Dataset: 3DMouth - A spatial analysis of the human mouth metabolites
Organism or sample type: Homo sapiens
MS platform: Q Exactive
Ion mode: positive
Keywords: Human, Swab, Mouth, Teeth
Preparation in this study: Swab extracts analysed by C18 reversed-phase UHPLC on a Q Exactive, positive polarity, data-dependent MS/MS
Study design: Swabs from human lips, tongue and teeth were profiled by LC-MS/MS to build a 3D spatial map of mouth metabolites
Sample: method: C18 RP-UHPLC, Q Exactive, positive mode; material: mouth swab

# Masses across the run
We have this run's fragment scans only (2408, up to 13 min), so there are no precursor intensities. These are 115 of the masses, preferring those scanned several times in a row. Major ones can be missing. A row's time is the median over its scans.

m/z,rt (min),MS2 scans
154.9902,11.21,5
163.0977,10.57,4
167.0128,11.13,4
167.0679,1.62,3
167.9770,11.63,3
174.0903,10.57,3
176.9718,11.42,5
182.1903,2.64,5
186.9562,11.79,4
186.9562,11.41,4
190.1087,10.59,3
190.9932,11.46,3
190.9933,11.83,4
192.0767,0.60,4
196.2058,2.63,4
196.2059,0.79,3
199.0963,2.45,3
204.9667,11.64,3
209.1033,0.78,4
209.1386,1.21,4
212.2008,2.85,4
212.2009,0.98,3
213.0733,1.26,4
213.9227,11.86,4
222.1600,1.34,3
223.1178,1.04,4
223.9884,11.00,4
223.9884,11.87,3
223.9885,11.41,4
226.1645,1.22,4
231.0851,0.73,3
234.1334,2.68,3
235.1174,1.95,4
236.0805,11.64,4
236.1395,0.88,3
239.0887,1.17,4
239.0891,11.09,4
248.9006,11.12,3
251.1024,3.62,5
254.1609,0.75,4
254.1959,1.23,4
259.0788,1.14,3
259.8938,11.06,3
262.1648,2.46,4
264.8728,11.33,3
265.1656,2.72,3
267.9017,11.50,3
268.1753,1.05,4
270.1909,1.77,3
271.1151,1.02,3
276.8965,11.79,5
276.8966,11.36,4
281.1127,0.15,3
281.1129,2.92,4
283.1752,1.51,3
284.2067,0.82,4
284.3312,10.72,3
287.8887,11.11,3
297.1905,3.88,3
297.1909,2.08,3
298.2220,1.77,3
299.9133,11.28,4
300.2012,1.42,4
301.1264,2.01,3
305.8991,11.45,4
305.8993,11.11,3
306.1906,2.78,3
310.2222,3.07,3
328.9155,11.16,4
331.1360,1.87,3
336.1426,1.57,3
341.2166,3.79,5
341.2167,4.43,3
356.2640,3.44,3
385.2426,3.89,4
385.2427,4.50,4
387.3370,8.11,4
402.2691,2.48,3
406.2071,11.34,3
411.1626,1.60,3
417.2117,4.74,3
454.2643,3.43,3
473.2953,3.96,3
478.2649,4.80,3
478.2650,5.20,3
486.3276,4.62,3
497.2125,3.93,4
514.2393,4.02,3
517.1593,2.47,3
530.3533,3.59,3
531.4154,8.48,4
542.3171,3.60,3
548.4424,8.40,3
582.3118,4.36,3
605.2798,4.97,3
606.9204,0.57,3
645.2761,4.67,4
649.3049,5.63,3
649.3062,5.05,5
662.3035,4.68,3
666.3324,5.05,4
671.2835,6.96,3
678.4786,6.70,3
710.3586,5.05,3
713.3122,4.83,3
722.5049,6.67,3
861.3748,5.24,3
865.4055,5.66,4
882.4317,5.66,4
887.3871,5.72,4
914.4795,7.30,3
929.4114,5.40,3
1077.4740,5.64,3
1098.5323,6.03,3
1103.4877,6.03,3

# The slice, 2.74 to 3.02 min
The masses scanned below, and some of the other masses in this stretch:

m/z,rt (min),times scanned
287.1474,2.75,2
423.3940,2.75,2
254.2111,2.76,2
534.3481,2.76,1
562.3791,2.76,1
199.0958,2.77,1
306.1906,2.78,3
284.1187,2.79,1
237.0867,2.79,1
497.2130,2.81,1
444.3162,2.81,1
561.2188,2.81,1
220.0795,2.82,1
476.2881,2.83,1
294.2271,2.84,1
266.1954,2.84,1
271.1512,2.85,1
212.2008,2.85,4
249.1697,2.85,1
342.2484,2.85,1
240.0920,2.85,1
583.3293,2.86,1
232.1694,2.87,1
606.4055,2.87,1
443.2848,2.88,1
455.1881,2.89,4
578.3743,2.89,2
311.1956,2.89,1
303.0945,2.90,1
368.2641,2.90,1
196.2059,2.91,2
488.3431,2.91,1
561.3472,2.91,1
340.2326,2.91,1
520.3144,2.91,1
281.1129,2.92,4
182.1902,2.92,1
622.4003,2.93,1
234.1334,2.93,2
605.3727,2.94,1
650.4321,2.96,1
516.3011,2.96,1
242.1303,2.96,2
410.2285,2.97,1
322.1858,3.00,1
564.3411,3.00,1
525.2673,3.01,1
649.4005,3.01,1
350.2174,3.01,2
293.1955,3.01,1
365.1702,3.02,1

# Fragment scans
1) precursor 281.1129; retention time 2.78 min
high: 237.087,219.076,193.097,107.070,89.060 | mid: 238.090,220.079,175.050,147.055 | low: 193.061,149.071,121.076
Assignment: Formula candidates: C13H17N2O5+ 0.39. Fragments with one fitting formula: 89.060 C4H9O2+. Commonly read as 89.060 (polyethylene glycol unit), though other structures fit.

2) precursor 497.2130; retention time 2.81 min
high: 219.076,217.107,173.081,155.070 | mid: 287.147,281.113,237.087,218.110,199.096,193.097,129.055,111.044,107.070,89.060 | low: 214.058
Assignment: Probably not a sample metabolite as such: magnesium adduct ion, MgC17H37N4O9S+. A better scan would help confirm this. (p = 0.67)

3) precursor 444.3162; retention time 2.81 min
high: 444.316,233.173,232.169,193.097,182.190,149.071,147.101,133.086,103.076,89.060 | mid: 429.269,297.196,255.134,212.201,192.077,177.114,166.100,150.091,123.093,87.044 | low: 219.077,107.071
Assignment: Ion formula probably C20H46NO9+. (p = 0.65).
Annotated peaks:
- 87.044 = C4H7O2+
- 89.060 = C4H9O2+
- 103.076 = C5H11O2+
- 107.071 = C4H11O3+
- 147.101 = C7H15O3+
- 150.091 = C9H12NO+
- 182.190 = C12H24N+
- 212.201 = C13H26NO+
- 232.169 = C15H22NO+
- 444.316 = precursor

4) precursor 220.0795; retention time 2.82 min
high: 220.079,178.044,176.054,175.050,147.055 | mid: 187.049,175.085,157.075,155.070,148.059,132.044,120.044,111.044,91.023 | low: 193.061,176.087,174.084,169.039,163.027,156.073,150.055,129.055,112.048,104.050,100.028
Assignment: The ion is C11H11N2O3+. What was isolated is the M+1 isotope of that ion. (p = 0.96)

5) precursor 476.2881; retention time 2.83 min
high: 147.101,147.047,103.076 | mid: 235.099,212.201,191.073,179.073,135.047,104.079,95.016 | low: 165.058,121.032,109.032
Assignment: Ion formula probably C20H46NO9S+. (p = 0.69).
Annotated peaks:
- 95.016 = C2H7O2S+
- 103.076 = C5H11O2+
- 109.032 = C3H9O2S+
- 121.032 = C4H9O2S+
- 135.047 = C5H11O2S+
- 147.047 = C6H11O2S+
- 147.101 = C7H15O3+
- 165.058 = C6H13O3S+
- 179.073 = C7H15O3S+
- 191.073 = C8H15O3S+
- 212.201 = C13H26NO+

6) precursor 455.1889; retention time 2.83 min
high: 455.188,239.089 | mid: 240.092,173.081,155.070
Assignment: Ion formula probably C20H32NaO10+. (p = 0.66)

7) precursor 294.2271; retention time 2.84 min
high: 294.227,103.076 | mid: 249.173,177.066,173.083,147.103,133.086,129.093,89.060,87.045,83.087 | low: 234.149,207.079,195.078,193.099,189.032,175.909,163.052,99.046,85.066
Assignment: C14H32NO5+; most likely C14H28O5 as [M+NH4]+. No structure assigned. A better scan would help confirm this. (p = 0.76).
Annotated peaks:
- 83.087 = C6H11+
- 85.066 = C5H9O+
- 87.045 = C4H7O2+
- 89.060 = C4H9O2+
- 99.046 = C5H7O2+
- 103.076 = C5H11O2+
- 129.093 = C7H13O2+
- 147.103 = C7H15O3+
- 249.173 = C12H25O5+
- 294.227 = precursor

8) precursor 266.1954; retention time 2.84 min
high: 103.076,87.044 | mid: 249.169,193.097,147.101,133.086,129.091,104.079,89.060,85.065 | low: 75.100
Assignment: Ion formula probably C12H28NO5+. (p = 0.55).
Candidates for C12H24O5 [M+NH4]+, with the chance of each:
- 3-[2-[2-[2-(2-methoxyethoxy)ethoxy]ethoxy]ethoxy]prop-1-ene, C=CCOCCOCCOCCOCCOC 0.28
- other 0.72
Annotated peaks:
- 85.065 = C5H9O+
- 87.044 = C4H7O2+
- 89.060 = C4H9O2+
- 103.076 = C5H11O2+
- 129.091 = C7H13O2+
- 147.101 = C7H15O3+
- 249.169 = C12H25O5+

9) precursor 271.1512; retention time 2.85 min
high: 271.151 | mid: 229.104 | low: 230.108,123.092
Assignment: C12H24NaO5+; most likely C12H24O5 as [M+Na]+. No structure assigned. Another ion of the same compound would help confirm this. (p = 0.83).
Annotated peaks:
- 229.104 = C9H18NaO5+
- 271.151 = precursor

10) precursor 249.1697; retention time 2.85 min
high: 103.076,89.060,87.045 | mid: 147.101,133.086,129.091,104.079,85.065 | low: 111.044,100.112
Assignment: Comes out with scan 9, and the two masses fit one molecule, C12H24O5, as [M+Na]+ there and [M+H]+ here. The ion is then C12H25O5+.
Annotated peaks:
- 85.065 = C5H9O+
- 87.045 = C4H7O2+
- 89.060 = C4H9O2+
- 103.076 = C5H11O2+
- 111.044 = C6H7O2+
- 129.091 = C7H13O2+
- 147.101 = C7H15O3+

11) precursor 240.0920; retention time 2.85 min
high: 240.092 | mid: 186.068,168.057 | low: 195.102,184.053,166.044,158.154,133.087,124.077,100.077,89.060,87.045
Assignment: Fragments with one fitting formula: 89.060 C4H9O2+, 87.045 C4H7O2+.

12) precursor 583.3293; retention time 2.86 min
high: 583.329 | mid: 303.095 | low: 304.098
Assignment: Tentatively COCCOCCOCCOCCOCCOCCOCCOCCOCCOCCOCCOCCO (C25H52O13, [M+Na]+). (p = 0.65). Class: Organooxygen compounds. Another ion of the same compound would help confirm this.
Annotated peaks:
- 303.095 = C9H19O11+
- 583.329 = precursor

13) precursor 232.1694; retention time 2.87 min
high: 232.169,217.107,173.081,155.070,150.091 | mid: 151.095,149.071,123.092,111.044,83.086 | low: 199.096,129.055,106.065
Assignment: C15H22NO+; most likely C15H21NO as [M+H]+. No structure assigned.

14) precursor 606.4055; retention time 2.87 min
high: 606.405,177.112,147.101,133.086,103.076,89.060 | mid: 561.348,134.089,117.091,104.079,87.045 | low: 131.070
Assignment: C27H60NO13+; most likely C27H56O13 as [M+NH4]+. No structure assigned. (p = 0.73). Class: Organooxygen compounds.
Candidates for C27H56O13 [M+NH4]+, with the chance of each:
- CCOCCOCCOCCOCCOCCOCCOCCOCCOCCOCCOCCOCCOC 0.40
- CCCOCCOCCOCCOCCOCCOCCOCCOCCOCCOCCOCCOCCO 0.06
- other 0.54
Annotated peaks:
- 87.045 = C4H7O2+
- 89.060 = C4H9O2+
- 103.076 = C5H11O2+
- 117.091 = C6H13O2+
- 131.070 = C6H11O3+
- 147.101 = C7H15O3+
- 177.112 = C8H17O4+
- 561.348 = C25H53O13+
- 606.405 = precursor

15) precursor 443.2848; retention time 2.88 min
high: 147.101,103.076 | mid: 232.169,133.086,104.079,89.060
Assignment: Tentatively COCCOCCOCCOCCOCCOCCOCCOCCOCCOC (C20H42O10, [M+H]+). (p = 0.57). Class: Organooxygen compounds.
Candidates for C20H42O10 [M+H]+, with the chance of each:
- COCCOCCOCCOCCOCCOCCOCCOCCOCCOC 0.57
- other 0.43
Annotated peaks:
- 89.060 = C4H9O2+
- 103.076 = C5H11O2+
- 147.101 = C7H15O3+

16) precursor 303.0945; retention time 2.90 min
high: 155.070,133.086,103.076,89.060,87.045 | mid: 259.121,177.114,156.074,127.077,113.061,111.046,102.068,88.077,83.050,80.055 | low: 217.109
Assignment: Fragments with one fitting formula: 89.060 C4H9O2+, 88.077 C4H10NO+, 87.045 C4H7O2+. Commonly read as 89.060 (polyethylene glycol unit), though other structures fit.

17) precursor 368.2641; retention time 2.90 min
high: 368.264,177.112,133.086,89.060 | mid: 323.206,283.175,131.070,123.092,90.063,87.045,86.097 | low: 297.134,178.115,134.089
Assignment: Ion formula probably C17H38NO7+. Another ion of the same compound would help confirm this. (p = 0.62).
Annotated peaks:
- 86.097 = C5H12N+
- 87.045 = C4H7O2+
- 89.060 = C4H9O2+
- 131.070 = C6H11O3+
- 177.112 = C8H17O4+
- 283.175 = C12H27O7+
- 323.206 = C15H31O7+
- 368.264 = precursor

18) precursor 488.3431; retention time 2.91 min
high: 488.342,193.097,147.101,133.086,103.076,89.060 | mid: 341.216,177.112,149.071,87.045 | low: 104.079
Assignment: The ion is C22H50NO10+. (p = 0.92). Class: Organooxygen compounds. A better scan would help confirm this.
Annotated peaks:
- 87.045 = C4H7O2+
- 89.060 = C4H9O2+
- 103.076 = C5H11O2+
- 147.101 = C7H15O3+
- 177.112 = C8H17O4+
- 341.216 = C15H33O8+
- 488.342 = precursor

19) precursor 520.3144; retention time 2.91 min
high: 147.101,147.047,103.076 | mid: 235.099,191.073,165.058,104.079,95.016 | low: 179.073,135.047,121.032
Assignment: Ion formula probably C22H50NO10S+. (p = 0.85).
Annotated peaks:
- 95.016 = C2H7O2S+
- 103.076 = C5H11O2+
- 121.032 = C4H9O2S+
- 135.047 = C5H11O2S+
- 147.047 = C6H11O2S+
- 147.101 = C7H15O3+
- 165.058 = C6H13O3S+
- 179.073 = C7H15O3S+
- 191.073 = C8H15O3S+

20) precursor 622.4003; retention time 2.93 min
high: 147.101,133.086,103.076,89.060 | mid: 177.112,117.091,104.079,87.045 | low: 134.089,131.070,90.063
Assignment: Tentatively COCCOCCOCCOCCOCCOCCOCCOCCOCCOCCOCCOCCOCCO (C27H56O14, [M+NH4]+). (p = 0.65). Class: Organooxygen compounds.
Candidates for C27H56O14 [M+NH4]+, with the chance of each:
- COCCOCCOCCOCCOCCOCCOCCOCCOCCOCCOCCOCCOCCO 0.65
- other 0.35
Annotated peaks:
- 87.045 = C4H7O2+
- 89.060 = C4H9O2+
- 103.076 = C5H11O2+
- 117.091 = C6H13O2+
- 131.070 = C6H11O3+
- 147.101 = C7H15O3+
- 177.112 = C8H17O4+

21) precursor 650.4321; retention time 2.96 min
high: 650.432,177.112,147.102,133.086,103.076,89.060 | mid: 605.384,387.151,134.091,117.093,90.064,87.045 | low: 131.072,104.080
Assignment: C29H64NO14+; most likely C29H60O14 as [M+NH4]+. No structure assigned. (p = 0.86). Class: Organooxygen compounds.
Annotated peaks:
- 87.045 = C4H7O2+
- 89.060 = C4H9O2+
- 103.076 = C5H11O2+
- 117.093 = C6H13O2+
- 131.072 = C6H11O3+
- 147.102 = C7H15O3+
- 177.112 = C8H17O4+
- 650.432 = precursor

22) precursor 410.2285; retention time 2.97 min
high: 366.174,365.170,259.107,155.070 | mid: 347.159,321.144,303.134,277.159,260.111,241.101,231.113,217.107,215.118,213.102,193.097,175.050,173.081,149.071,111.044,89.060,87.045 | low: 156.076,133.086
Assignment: Ion formula probably C20H32N3O6+. (p = 0.53).
Annotated peaks:
- 87.045 = C4H7O2+
- 89.060 = C4H9O2+
- 111.044 = C6H7O2+
- 149.071 = C8H9N2O+
- 173.081 = C8H13O4+
- 175.050 = C9H7N2O2+
- 193.097 = C10H13N2O2+
- 213.102 = C13H13N2O+
- 215.118 = C13H15N2O+
- 217.107 = C10H17O5+
- 231.113 = C13H15N2O2+
- 321.144 = C16H21N2O5+
- 347.159 = C18H23N2O5+
- 365.170 = C18H25N2O6+

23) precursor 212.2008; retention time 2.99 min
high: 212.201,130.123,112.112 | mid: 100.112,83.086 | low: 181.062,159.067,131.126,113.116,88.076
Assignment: C13H26NO+; most likely C13H25NO as [M+H]+. No structure assigned. (p = 0.72).
Annotated peaks:
- 83.086 = C6H11+
- 88.076 = C4H10NO+
- 100.112 = C6H14N+
- 112.112 = C7H14N+
- 130.123 = C7H16NO+
- 212.201 = precursor

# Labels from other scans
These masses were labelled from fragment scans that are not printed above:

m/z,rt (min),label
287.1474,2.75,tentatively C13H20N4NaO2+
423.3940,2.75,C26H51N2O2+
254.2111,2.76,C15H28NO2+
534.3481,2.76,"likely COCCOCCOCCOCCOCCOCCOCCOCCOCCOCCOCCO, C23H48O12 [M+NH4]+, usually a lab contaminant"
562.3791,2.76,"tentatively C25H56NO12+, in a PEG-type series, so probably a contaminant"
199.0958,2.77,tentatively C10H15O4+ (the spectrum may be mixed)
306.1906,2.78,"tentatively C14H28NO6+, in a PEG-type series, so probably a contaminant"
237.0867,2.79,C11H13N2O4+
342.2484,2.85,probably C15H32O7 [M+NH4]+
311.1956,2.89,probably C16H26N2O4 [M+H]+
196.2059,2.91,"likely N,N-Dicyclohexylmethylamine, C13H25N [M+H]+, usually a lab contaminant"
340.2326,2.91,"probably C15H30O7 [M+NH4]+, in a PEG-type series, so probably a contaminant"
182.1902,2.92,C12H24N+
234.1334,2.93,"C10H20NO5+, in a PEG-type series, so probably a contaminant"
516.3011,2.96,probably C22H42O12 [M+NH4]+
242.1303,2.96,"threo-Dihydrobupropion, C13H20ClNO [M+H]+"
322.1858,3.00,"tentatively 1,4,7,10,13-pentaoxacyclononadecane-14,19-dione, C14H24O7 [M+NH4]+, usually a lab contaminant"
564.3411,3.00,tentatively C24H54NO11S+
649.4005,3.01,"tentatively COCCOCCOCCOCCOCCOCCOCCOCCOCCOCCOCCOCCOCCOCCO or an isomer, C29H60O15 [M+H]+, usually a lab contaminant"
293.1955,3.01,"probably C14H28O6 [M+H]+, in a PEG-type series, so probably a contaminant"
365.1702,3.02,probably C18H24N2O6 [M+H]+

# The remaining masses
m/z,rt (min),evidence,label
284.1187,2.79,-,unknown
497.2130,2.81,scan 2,probably a magnesium adduct ion
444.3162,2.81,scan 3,tentatively C20H46NO9+
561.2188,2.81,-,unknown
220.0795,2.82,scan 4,perhaps an isotope peak of C11H11N2O3+
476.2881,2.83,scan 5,tentatively C20H46NO9S+
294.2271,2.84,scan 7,"probably C14H28O5 [M+NH4]+, in a PEG-type series, so probably a contaminant"
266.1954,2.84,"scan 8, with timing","probably [M+NH4]+ of the molecule that gives 249.1697 (C12H24O5), in a PEG-type series, so probably a contaminant"
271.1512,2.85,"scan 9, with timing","probably [M+Na]+ of the molecule that gives 249.1697 (C12H24O5), in a PEG-type series, so probably a contaminant"
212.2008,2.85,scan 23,probably C13H25NO [M+H]+
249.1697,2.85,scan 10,"probably C12H24O5 [M+H]+, in a PEG-type series, so probably a contaminant"
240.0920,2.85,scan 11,unknown
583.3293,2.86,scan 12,"tentatively COCCOCCOCCOCCOCCOCCOCCOCCOCCOCCOCCOCCO, C25H52O13 [M+Na]+, usually a lab contaminant"
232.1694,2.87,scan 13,probably C15H21NO [M+H]+
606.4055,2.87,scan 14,"probably C27H56O13 [M+NH4]+, in a PEG-type series, so probably a contaminant"
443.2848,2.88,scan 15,"tentatively COCCOCCOCCOCCOCCOCCOCCOCCOCCOC, C20H42O10 [M+H]+, usually a lab contaminant"
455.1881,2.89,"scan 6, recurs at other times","tentatively C20H32NaO10+ (perhaps background, or a peak's tail)"
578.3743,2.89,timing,"probably [M+NH4]+ of the molecule that gives 583.3293 (tentatively COCCOCCOCCOCCOCCOCCOCCOCCOCCOCCOCCOCCO), usually a lab contaminant"
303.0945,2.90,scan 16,unknown
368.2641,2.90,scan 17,tentatively C17H38NO7+
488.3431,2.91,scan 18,probably C22H50NO10+
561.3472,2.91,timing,"probably [M+H]+ of the molecule that gives 583.3293 (tentatively COCCOCCOCCOCCOCCOCCOCCOCCOCCOCCOCCOCCO), usually a lab contaminant"
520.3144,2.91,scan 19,tentatively C22H50NO10S+
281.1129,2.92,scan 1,unknown
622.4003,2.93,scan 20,"tentatively COCCOCCOCCOCCOCCOCCOCCOCCOCCOCCOCCOCCOCCO, C27H56O14 [M+NH4]+, usually a lab contaminant"
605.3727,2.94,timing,"probably [M+H]+ of the molecule that gives 622.4003 (tentatively COCCOCCOCCOCCOCCOCCOCCOCCOCCOCCOCCOCCOCCO), usually a lab contaminant"
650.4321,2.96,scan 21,"probably C29H60O14 [M+NH4]+, in a PEG-type series, so probably a contaminant"
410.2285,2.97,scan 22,tentatively C20H32N3O6+
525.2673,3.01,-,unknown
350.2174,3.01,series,"probably a PEG-type polymer or detergent, one of a series with steps of C2H4O"

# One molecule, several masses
- At 2.85 min, 3 masses probably come from one molecule, C12H24O5, in a PEG-type series, so probably a contaminant: 249.1697 [M+H]+, 271.1512 [M+Na]+ and 266.1954 [M+NH4]+.
- At 2.86 min, 3 masses probably come from one molecule, tentatively COCCOCCOCCOCCOCCOCCOCCOCCOCCOCCOCCOCCO (C25H52O13), usually a lab contaminant: 583.3293 [M+Na]+, 561.3472 [M+H]+ and 578.3743 [M+NH4]+.
- At 2.93 min, 2 masses probably come from one molecule, tentatively COCCOCCOCCOCCOCCOCCOCCOCCOCCOCCOCCOCCOCCO (C27H56O14), usually a lab contaminant: 622.4003 [M+NH4]+ and 605.3727 [M+H]+.